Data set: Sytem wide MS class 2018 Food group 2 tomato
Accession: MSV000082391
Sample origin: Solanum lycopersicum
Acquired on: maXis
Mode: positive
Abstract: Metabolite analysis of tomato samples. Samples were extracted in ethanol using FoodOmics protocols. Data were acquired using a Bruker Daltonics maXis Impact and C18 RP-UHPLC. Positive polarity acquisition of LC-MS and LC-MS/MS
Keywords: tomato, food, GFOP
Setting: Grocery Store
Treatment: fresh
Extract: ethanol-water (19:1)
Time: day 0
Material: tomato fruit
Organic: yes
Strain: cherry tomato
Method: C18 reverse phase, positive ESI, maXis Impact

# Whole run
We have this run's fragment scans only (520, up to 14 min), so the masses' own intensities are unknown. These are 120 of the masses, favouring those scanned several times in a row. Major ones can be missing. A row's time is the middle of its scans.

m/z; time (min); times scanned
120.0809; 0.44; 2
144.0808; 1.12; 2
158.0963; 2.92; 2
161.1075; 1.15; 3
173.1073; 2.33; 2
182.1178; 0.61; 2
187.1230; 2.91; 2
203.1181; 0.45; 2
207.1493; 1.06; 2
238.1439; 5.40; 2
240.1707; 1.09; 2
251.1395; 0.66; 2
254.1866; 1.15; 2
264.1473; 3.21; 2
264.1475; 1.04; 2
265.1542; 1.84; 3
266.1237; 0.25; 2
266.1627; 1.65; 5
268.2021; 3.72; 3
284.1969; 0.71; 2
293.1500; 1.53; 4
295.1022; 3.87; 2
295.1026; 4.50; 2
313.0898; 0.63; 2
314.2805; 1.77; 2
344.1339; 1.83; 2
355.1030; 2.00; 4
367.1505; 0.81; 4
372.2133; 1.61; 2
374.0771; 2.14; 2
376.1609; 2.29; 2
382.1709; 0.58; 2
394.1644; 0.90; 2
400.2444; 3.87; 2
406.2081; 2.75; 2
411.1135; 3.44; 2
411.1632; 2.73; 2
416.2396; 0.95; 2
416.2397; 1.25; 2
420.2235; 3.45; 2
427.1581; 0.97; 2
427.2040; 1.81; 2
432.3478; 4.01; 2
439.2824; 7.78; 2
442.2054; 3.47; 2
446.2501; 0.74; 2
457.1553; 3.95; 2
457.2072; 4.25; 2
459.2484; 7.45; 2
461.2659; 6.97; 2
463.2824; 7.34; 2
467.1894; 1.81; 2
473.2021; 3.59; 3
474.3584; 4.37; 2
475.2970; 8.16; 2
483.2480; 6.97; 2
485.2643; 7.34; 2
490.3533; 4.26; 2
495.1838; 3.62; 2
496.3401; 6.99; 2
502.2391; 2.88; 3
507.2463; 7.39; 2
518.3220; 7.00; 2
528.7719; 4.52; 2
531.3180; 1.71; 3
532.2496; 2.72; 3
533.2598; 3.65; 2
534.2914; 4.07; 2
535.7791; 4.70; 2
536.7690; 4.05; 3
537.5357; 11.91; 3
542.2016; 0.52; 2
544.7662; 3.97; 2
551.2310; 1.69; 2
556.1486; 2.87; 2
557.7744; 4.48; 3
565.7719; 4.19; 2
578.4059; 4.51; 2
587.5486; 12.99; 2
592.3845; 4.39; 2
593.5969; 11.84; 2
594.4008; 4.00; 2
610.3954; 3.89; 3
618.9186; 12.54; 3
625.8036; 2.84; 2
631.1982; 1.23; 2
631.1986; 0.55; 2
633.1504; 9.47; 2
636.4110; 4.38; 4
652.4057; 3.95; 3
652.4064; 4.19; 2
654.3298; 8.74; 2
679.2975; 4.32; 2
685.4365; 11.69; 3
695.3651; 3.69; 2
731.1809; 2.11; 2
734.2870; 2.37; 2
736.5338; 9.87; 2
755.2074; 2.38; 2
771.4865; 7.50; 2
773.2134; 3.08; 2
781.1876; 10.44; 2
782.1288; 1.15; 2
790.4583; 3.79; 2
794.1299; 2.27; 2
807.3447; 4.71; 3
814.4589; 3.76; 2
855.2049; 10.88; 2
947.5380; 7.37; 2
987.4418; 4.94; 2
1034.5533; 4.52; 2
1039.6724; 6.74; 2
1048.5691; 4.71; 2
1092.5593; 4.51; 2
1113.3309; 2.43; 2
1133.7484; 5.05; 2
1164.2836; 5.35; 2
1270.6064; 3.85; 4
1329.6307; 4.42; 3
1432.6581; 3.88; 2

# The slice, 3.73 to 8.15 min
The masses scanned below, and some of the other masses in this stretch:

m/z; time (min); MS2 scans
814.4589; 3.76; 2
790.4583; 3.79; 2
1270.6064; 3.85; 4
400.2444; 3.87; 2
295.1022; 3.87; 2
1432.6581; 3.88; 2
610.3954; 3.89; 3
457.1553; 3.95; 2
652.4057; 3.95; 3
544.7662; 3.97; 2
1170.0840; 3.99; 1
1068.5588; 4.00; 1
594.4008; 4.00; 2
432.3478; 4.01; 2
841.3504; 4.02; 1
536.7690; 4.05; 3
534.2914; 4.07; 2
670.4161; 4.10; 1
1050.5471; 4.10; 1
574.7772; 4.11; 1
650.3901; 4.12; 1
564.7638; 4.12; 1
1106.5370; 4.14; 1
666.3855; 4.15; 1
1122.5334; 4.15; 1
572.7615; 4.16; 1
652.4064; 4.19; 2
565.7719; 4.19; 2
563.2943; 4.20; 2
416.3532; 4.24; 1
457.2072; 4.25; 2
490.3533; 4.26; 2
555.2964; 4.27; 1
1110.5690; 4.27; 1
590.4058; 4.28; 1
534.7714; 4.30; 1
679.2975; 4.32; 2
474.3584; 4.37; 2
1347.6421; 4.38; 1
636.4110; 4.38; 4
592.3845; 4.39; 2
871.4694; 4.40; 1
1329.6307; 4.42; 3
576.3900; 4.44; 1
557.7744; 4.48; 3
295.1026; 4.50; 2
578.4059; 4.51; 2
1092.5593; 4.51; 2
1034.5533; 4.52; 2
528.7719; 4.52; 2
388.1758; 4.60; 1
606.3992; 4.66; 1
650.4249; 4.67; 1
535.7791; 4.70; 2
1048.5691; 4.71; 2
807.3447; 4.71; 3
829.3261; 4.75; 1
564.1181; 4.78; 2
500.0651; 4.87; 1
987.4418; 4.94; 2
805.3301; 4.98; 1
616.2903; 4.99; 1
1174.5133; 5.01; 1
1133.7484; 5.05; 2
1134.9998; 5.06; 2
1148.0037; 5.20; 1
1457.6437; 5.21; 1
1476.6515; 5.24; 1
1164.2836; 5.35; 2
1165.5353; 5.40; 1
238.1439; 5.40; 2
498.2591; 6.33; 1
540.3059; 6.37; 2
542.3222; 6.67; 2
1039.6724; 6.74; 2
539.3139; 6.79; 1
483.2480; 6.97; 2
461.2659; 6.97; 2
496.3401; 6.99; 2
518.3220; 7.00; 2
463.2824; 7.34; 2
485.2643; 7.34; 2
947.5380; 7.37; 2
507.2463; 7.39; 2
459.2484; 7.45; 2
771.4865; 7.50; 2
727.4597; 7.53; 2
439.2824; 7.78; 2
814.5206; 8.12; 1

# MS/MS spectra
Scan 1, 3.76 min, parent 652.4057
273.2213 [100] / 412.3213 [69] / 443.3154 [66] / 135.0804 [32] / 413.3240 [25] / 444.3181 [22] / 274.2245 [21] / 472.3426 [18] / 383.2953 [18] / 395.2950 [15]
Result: Precursor loses C6H12O6 to 472.3426. Assigned ions: 443.3154 C28H43O4+, 412.3213 C27H42NO2+, 273.2213 C19H29O+, 135.0804 C9H11O+. Tentative composition C35H58NO10+. Confidence 0.59.

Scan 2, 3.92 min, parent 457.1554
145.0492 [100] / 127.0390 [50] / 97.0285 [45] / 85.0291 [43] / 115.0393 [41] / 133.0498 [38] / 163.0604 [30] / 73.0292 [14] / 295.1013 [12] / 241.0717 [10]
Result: The ion is C17H29O14+. Confidence 0.97. Class: Organooxygen compounds.

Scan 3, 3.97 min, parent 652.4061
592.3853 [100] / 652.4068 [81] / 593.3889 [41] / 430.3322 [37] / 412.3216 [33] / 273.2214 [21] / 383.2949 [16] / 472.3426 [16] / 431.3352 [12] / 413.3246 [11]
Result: Ion C35H58NO10+, likely [M+H]+ of C35H57NO10; structure open. Confidence 0.95. Class: Steroids and steroid derivatives.
Possible structures for C35H57NO10 [M+H]+ (probability): 0.15 CC(=O)OC1CC(CO)CNC12OC1CC3C4CCC5CC(OC6OC(CO)C(O)C(O)C6O)CCC5(C)C4CCC3(C)C1C2C (in silico); 0.85 not listed

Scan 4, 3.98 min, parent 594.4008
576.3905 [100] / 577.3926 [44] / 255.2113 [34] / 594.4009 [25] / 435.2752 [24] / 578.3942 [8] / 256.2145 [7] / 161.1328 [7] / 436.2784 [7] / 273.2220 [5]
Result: Peaks explained: 576.3905 C33H54NO7+, 435.2752 C25H39O6+, 255.2113 C19H27+, 161.1328 C12H17+. Ion C33H56NO8+, likely [M+H]+ of C33H55NO8; structure open. Confidence 0.94. Class: Steroids and steroid derivatives.
Possible structures for C33H55NO8 [M+H]+ (probability): 0.18 CC1CNC2(OC3CC4C5CCC6CC(OC7OC(CO)C(O)C(O)C7O)CCC6(C)C5CCC4(C)C3C2C)C(O)C1 (in silico); 0.82 not listed

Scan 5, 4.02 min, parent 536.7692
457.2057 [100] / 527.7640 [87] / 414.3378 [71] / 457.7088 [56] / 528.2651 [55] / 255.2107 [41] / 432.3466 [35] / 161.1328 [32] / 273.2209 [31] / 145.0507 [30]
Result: Fragments with one fitting formula: 161.1328 C12H17+, 145.0507 C7H5N4+. No confident formula. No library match.

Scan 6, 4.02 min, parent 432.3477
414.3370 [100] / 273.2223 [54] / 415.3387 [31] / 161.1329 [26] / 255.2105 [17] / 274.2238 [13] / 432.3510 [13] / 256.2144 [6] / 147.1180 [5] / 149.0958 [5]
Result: Ion C27H46NO3+, likely [M+H]+ of C27H45NO3; structure open. Confidence 0.99. Class: Steroids and steroid derivatives.
Possible structures for C27H45NO3 [M+H]+ (probability): 0.09 CC1CNC2(OC3CC4C5CCC6CC(O)CCC6(C)C5CCC4(C)C3C2C)C(O)C1; 0.04 CC1CNC2C(C)C3C(CC4C5CCC6CC(O)CCC6(C)C5CCC43C)OC2(O)C1; 0.04 CC1CNC2(CC1O)OC1CC3C4CCC5CC(O)CCC5(C)C4CCC3(C)C1C2C; 0.83 not listed

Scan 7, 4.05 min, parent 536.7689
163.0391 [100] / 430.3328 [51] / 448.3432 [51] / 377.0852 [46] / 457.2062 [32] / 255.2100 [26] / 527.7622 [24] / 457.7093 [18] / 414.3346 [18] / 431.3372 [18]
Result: No confident formula. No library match.

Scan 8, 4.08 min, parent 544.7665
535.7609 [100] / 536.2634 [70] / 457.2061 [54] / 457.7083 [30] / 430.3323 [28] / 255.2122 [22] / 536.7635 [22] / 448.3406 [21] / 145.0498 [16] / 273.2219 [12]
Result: Fragments with one fitting formula: 145.0498 C6H9O4+. No confident formula. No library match.

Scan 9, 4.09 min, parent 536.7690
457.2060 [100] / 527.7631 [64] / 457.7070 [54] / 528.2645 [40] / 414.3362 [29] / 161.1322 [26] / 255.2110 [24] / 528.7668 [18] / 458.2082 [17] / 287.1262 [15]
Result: Fragments with one fitting formula: 161.1322 C12H17+. No confident formula. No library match.

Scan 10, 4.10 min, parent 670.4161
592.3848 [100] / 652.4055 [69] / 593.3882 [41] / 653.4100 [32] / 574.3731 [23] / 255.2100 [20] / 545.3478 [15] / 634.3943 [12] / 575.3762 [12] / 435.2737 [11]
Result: Precursor loses H2O to 652.4055, 2 H2O to 634.3943. Tentative composition C35H60NO11+. Another ion of the same compound would help confirm this. Confidence 0.79.

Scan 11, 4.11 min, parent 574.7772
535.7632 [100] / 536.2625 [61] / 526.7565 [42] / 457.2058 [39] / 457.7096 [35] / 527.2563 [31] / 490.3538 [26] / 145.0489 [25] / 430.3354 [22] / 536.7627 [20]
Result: No confident formula. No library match.

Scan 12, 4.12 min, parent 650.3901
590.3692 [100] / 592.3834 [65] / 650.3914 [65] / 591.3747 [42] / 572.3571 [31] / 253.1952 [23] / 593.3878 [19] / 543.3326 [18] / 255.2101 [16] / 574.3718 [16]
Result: Precursor loses C2H4O2 to 590.3692. No confident formula. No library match.

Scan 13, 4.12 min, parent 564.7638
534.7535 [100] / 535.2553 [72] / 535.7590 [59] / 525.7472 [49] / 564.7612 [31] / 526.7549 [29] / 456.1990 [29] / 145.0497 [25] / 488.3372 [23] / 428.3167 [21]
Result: Precursor loses CH2O to 534.7535. Fragments with one fitting formula: 145.0497 C6H9O4+. No confident formula. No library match.

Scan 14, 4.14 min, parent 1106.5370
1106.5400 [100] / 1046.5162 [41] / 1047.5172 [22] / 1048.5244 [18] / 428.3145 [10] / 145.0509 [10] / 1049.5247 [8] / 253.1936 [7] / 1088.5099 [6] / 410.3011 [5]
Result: Precursor loses C2H4O2 to 1046.5162. Fragments with one fitting formula: 145.0509 C7H5N4+. No confident formula. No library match.

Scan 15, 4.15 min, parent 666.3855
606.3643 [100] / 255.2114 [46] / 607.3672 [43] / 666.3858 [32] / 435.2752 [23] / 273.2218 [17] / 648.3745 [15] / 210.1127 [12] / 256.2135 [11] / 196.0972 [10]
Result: Precursor loses H2O to 648.3745, C2H4O2 to 606.3643. Fragments: 648.3745 C35H54NO10+, 606.3643 C33H52NO9+, 435.2752 C25H39O6+, 273.2218 C19H29O+, 255.2114 C19H27+, 210.1127 C11H16NO3+. Tentative composition C35H56NO11+. Confidence 0.59.
Possible structures for C35H55NO11 [M+H]+ (probability): 0.11 CC(=O)OC1CC(C(=O)O)CNC12OC1CC3C4CCC5CC(OC6OC(CO)C(O)C(O)C6O)CCC5(C)C4CCC3(C)C1C2C (in silico); 0.89 not listed

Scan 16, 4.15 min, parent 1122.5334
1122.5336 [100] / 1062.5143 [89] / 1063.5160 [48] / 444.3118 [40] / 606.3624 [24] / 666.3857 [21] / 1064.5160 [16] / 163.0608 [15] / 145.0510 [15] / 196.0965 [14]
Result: Precursor loses C2H4O2 to 1062.5143. Assigned product ions: 1062.5143 C50H80NO23+, 666.3857 C35H56NO11+, 444.3118 C27H42NO4+, 163.0608 C6H11O5+. Tentative composition C52H84NO25+. Confidence 0.52.

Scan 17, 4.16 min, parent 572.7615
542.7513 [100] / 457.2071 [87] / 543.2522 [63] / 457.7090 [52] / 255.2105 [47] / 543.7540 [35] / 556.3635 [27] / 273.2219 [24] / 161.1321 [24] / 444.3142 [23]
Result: Precursor loses CH2O to 542.7513. Fragments with one fitting formula: 161.1321 C12H17+. No confident formula. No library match.

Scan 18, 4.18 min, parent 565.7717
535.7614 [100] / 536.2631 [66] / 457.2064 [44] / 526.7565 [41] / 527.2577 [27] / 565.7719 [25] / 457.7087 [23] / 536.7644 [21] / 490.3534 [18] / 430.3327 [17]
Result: Precursor loses CH2O to 535.7614. No confident formula. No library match.

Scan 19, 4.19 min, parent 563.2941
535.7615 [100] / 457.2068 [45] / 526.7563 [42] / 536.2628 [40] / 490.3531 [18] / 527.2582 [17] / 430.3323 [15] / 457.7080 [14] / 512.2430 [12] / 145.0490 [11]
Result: No confident formula. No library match.

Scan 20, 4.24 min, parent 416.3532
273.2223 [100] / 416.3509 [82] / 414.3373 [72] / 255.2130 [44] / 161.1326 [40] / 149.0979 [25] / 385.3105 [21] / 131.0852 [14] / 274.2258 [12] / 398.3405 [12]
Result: Precursor loses CH5N to 385.3105. The ion is C27H46NO2+.

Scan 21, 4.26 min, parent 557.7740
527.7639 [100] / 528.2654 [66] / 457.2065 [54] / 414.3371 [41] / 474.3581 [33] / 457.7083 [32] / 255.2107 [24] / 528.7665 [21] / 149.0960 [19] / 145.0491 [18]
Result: Precursor loses CH2O to 527.7639. Fragments with one fitting formula: 149.0960 C10H13O+. No confident formula. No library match.

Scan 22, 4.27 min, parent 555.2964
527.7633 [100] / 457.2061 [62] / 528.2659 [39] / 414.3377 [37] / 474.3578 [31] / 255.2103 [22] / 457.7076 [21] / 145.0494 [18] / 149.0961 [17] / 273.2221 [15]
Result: Fragments with one fitting formula: 149.0961 C10H13O+. No confident formula. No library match.

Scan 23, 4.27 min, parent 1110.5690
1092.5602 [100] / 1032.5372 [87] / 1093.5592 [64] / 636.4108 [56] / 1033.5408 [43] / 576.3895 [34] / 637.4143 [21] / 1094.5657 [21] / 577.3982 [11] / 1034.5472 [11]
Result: Precursor loses H2O to 1092.5602. No confident formula. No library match.

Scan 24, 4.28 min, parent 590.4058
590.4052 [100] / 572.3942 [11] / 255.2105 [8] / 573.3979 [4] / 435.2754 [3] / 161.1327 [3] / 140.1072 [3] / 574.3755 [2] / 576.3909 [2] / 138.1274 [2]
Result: Precursor loses H2O to 572.3942. Ion C34H56NO7+, likely [M+H]+ of C34H55NO7; structure open. Confidence 0.78.

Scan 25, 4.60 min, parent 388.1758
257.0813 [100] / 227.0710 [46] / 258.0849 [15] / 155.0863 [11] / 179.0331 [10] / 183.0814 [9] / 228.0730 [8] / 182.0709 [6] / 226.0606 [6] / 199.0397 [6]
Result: Ion C21H26NO6+, likely [M+NH4]+ of C21H22O6; structure open. Confidence 0.84.

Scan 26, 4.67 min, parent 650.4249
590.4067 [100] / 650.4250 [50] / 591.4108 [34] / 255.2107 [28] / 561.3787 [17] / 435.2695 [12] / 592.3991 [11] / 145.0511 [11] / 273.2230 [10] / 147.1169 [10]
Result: Tentative composition C36H60NO9+. Confidence 0.59.

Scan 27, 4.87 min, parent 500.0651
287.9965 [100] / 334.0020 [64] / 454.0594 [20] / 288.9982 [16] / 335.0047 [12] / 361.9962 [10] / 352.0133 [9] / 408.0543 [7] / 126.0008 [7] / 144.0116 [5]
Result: Precursor loses CH2O2 to 454.0594. Assigned product ions: 454.0594 C22H16NO8S+, 408.0543 C21H14NO6S+, 361.9962 C15H8NO8S+, 352.0133 C14H10NO8S+, 334.0020 C14H8NO7S+, 126.0008 C5H4NOS+. Tentative composition C23H18NO10S+. Confidence 0.61.

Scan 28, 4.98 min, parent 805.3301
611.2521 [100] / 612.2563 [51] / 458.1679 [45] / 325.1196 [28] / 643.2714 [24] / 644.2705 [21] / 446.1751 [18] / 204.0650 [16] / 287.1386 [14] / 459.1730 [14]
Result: [M+H]+ of C41H48N4O13; a weak lead is Ep-PxB-5, C=CC1=C(C)C(=Cc2[nH]c(C3c4[nH]c(Cc5[nH]c(C=O)c(C)c5CCOC5OC(CO)C(O)C(O)C5O)c(C)c4C(=O)C3C(=O)OC)c(CCC(=O)O)c2C)NC1=O or something close to it. Confidence 0.57. Class: Tetrapyrroles and derivatives.

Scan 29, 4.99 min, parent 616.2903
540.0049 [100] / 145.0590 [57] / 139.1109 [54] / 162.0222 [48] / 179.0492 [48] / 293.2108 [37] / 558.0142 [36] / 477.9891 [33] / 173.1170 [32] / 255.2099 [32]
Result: No confident formula. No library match.

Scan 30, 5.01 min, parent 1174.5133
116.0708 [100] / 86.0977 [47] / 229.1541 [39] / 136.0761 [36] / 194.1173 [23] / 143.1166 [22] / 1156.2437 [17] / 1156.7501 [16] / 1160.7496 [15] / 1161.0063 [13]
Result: Fragments with one fitting formula: 136.0761 C8H10NO+, 116.0708 C5H10NO2+. No confident formula. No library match.

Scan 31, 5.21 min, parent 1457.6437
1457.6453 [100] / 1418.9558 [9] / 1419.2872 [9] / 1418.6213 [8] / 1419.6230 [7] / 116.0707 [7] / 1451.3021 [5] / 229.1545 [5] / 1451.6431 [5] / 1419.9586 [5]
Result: Fragments with one fitting formula: 116.0707 C5H10NO2+. No confident formula. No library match.

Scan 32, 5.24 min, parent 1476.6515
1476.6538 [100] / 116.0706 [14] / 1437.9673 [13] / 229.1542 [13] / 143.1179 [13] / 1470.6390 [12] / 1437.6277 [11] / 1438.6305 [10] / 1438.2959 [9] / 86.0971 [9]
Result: Fragments with one fitting formula: 143.1179 C7H15N2O+, 116.0706 C5H10NO2+, 86.0971 C5H12N+. No confident formula. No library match.

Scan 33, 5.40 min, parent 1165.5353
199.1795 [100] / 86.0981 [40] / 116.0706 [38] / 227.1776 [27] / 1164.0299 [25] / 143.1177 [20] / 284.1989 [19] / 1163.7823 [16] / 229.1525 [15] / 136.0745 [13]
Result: Fragments with one fitting formula: 143.1177 C7H15N2O+, 116.0706 C5H10NO2+. No confident formula. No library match.

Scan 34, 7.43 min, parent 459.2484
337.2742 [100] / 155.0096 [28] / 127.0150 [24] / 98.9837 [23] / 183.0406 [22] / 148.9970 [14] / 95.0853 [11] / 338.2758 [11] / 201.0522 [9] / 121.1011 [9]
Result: Fragments with one fitting formula: 121.1011 C9H13+, 95.0853 C7H11+. No confident formula. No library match.

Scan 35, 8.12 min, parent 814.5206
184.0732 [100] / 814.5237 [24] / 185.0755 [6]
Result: Tentative composition C43H77NO11P+. Confidence 0.68. Class: Glycerophospholipids.

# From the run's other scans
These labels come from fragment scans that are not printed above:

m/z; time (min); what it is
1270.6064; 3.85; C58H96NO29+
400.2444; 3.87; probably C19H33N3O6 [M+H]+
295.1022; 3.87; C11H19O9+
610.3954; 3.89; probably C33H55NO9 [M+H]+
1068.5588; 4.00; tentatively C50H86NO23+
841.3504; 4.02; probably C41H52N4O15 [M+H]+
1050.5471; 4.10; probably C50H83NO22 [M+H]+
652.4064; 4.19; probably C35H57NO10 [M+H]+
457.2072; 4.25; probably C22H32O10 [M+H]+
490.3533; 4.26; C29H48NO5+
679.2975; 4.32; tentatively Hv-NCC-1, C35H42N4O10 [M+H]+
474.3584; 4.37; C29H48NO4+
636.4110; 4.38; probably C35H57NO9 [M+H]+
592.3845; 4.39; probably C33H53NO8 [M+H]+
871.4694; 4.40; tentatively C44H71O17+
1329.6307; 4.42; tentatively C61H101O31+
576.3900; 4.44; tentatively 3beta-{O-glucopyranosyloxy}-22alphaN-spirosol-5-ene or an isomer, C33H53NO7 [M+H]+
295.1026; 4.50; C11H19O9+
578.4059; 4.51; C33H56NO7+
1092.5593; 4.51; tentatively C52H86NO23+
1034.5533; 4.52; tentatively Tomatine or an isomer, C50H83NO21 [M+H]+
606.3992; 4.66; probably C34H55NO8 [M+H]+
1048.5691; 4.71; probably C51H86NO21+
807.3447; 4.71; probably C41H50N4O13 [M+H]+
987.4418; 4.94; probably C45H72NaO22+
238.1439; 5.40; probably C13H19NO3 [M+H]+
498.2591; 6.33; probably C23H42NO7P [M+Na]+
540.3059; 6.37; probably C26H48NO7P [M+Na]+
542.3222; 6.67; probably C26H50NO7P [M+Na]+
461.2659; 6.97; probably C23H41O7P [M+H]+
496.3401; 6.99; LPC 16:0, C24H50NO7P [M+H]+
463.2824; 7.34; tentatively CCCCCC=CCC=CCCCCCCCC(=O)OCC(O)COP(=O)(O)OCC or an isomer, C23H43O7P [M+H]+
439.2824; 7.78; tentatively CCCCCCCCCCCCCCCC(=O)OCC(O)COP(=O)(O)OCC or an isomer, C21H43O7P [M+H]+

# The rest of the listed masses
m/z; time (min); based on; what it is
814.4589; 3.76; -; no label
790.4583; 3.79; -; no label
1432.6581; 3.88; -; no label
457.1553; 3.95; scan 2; C17H29O14+
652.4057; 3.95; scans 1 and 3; probably C35H57NO10 [M+H]+
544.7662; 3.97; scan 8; no label
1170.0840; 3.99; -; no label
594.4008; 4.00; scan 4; probably C33H55NO8 [M+H]+
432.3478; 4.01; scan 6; probably C27H45NO3 [M+H]+
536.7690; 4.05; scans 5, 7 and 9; no label
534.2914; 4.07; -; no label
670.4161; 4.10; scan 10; tentatively C35H60NO11+
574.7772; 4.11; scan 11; no label
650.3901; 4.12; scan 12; no label
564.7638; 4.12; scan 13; no label
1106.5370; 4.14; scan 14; no label
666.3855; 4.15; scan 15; tentatively C35H56NO11+
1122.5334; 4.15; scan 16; tentatively C52H84NO25+
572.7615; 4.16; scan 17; no label
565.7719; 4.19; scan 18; no label
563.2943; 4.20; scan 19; no label
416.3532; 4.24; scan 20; probably C27H46NO2+
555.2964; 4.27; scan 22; no label
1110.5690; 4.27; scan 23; no label
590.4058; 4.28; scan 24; probably C34H55NO7 [M+H]+
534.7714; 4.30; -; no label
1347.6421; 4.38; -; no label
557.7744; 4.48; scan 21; no label
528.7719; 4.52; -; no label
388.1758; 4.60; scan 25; probably C21H22O6 [M+NH4]+
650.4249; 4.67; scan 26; tentatively C36H60NO9+
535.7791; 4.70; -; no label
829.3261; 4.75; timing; probably [M+Na]+ of the molecule that gives 807.3447 (C41H50N4O13)
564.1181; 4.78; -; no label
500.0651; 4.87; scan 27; tentatively C23H18NO10S+
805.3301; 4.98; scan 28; tentatively Ep-PxB-5 or an isomer, C41H48N4O13 [M+H]+
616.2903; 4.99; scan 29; no label
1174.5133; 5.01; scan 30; no label
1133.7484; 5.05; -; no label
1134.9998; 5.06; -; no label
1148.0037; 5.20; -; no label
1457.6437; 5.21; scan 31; no label
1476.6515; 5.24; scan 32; no label
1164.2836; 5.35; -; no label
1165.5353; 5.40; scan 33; no label
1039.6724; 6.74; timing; probably [2M+H]+ of the molecule that gives 542.3222 (C26H50NO7P)
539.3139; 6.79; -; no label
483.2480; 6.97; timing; probably [M+Na]+ of the molecule that gives 461.2659 (C23H41O7P)
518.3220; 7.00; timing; probably [M+Na]+ of the molecule that gives 496.3401 (LPC 16:0)
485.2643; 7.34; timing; probably [M+Na]+ of the molecule that gives 463.2824 (tentatively CCCCCC=CCC=CCCCCCCCC(=O)OCC(O)COP(=O)(O)OCC or an isomer)
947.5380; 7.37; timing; probably [2M+Na]+ of the molecule that gives 463.2824 (tentatively CCCCCC=CCC=CCCCCCCCC(=O)OCC(O)COP(=O)(O)OCC or an isomer)
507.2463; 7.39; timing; probably [M+2Na-H]+ of the molecule that gives 463.2824 (tentatively CCCCCC=CCC=CCCCCCCCC(=O)OCC(O)COP(=O)(O)OCC or an isomer)
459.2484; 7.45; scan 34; no label
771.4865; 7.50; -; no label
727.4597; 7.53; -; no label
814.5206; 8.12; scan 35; tentatively C43H77NO11P+

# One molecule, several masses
- At 4.71 min, 2 masses probably come from one molecule, C41H50N4O13: 807.3447 [M+H]+ and 829.3261 [M+Na]+.
- At 6.67 min, 2 masses probably come from one molecule, C26H50NO7P: 542.3222 [M+Na]+ and 1039.6724 [2M+H]+.
- At 6.97 min, 2 masses probably come from one molecule, C23H41O7P: 461.2659 [M+H]+ and 483.2480 [M+Na]+.
- At 6.99 min, 2 masses probably come from one molecule, LPC 16:0 (C24H50NO7P): 496.3401 [M+H]+ and 518.3220 [M+Na]+.
- At 7.34 min, 4 masses probably come from one molecule, tentatively CCCCCC=CCC=CCCCCCCCC(=O)OCC(O)COP(=O)(O)OCC or an isomer (C23H43O7P): 463.2824 [M+H]+, 485.2643 [M+Na]+, 507.2463 [M+2Na-H]+ and 947.5380 [2M+Na]+.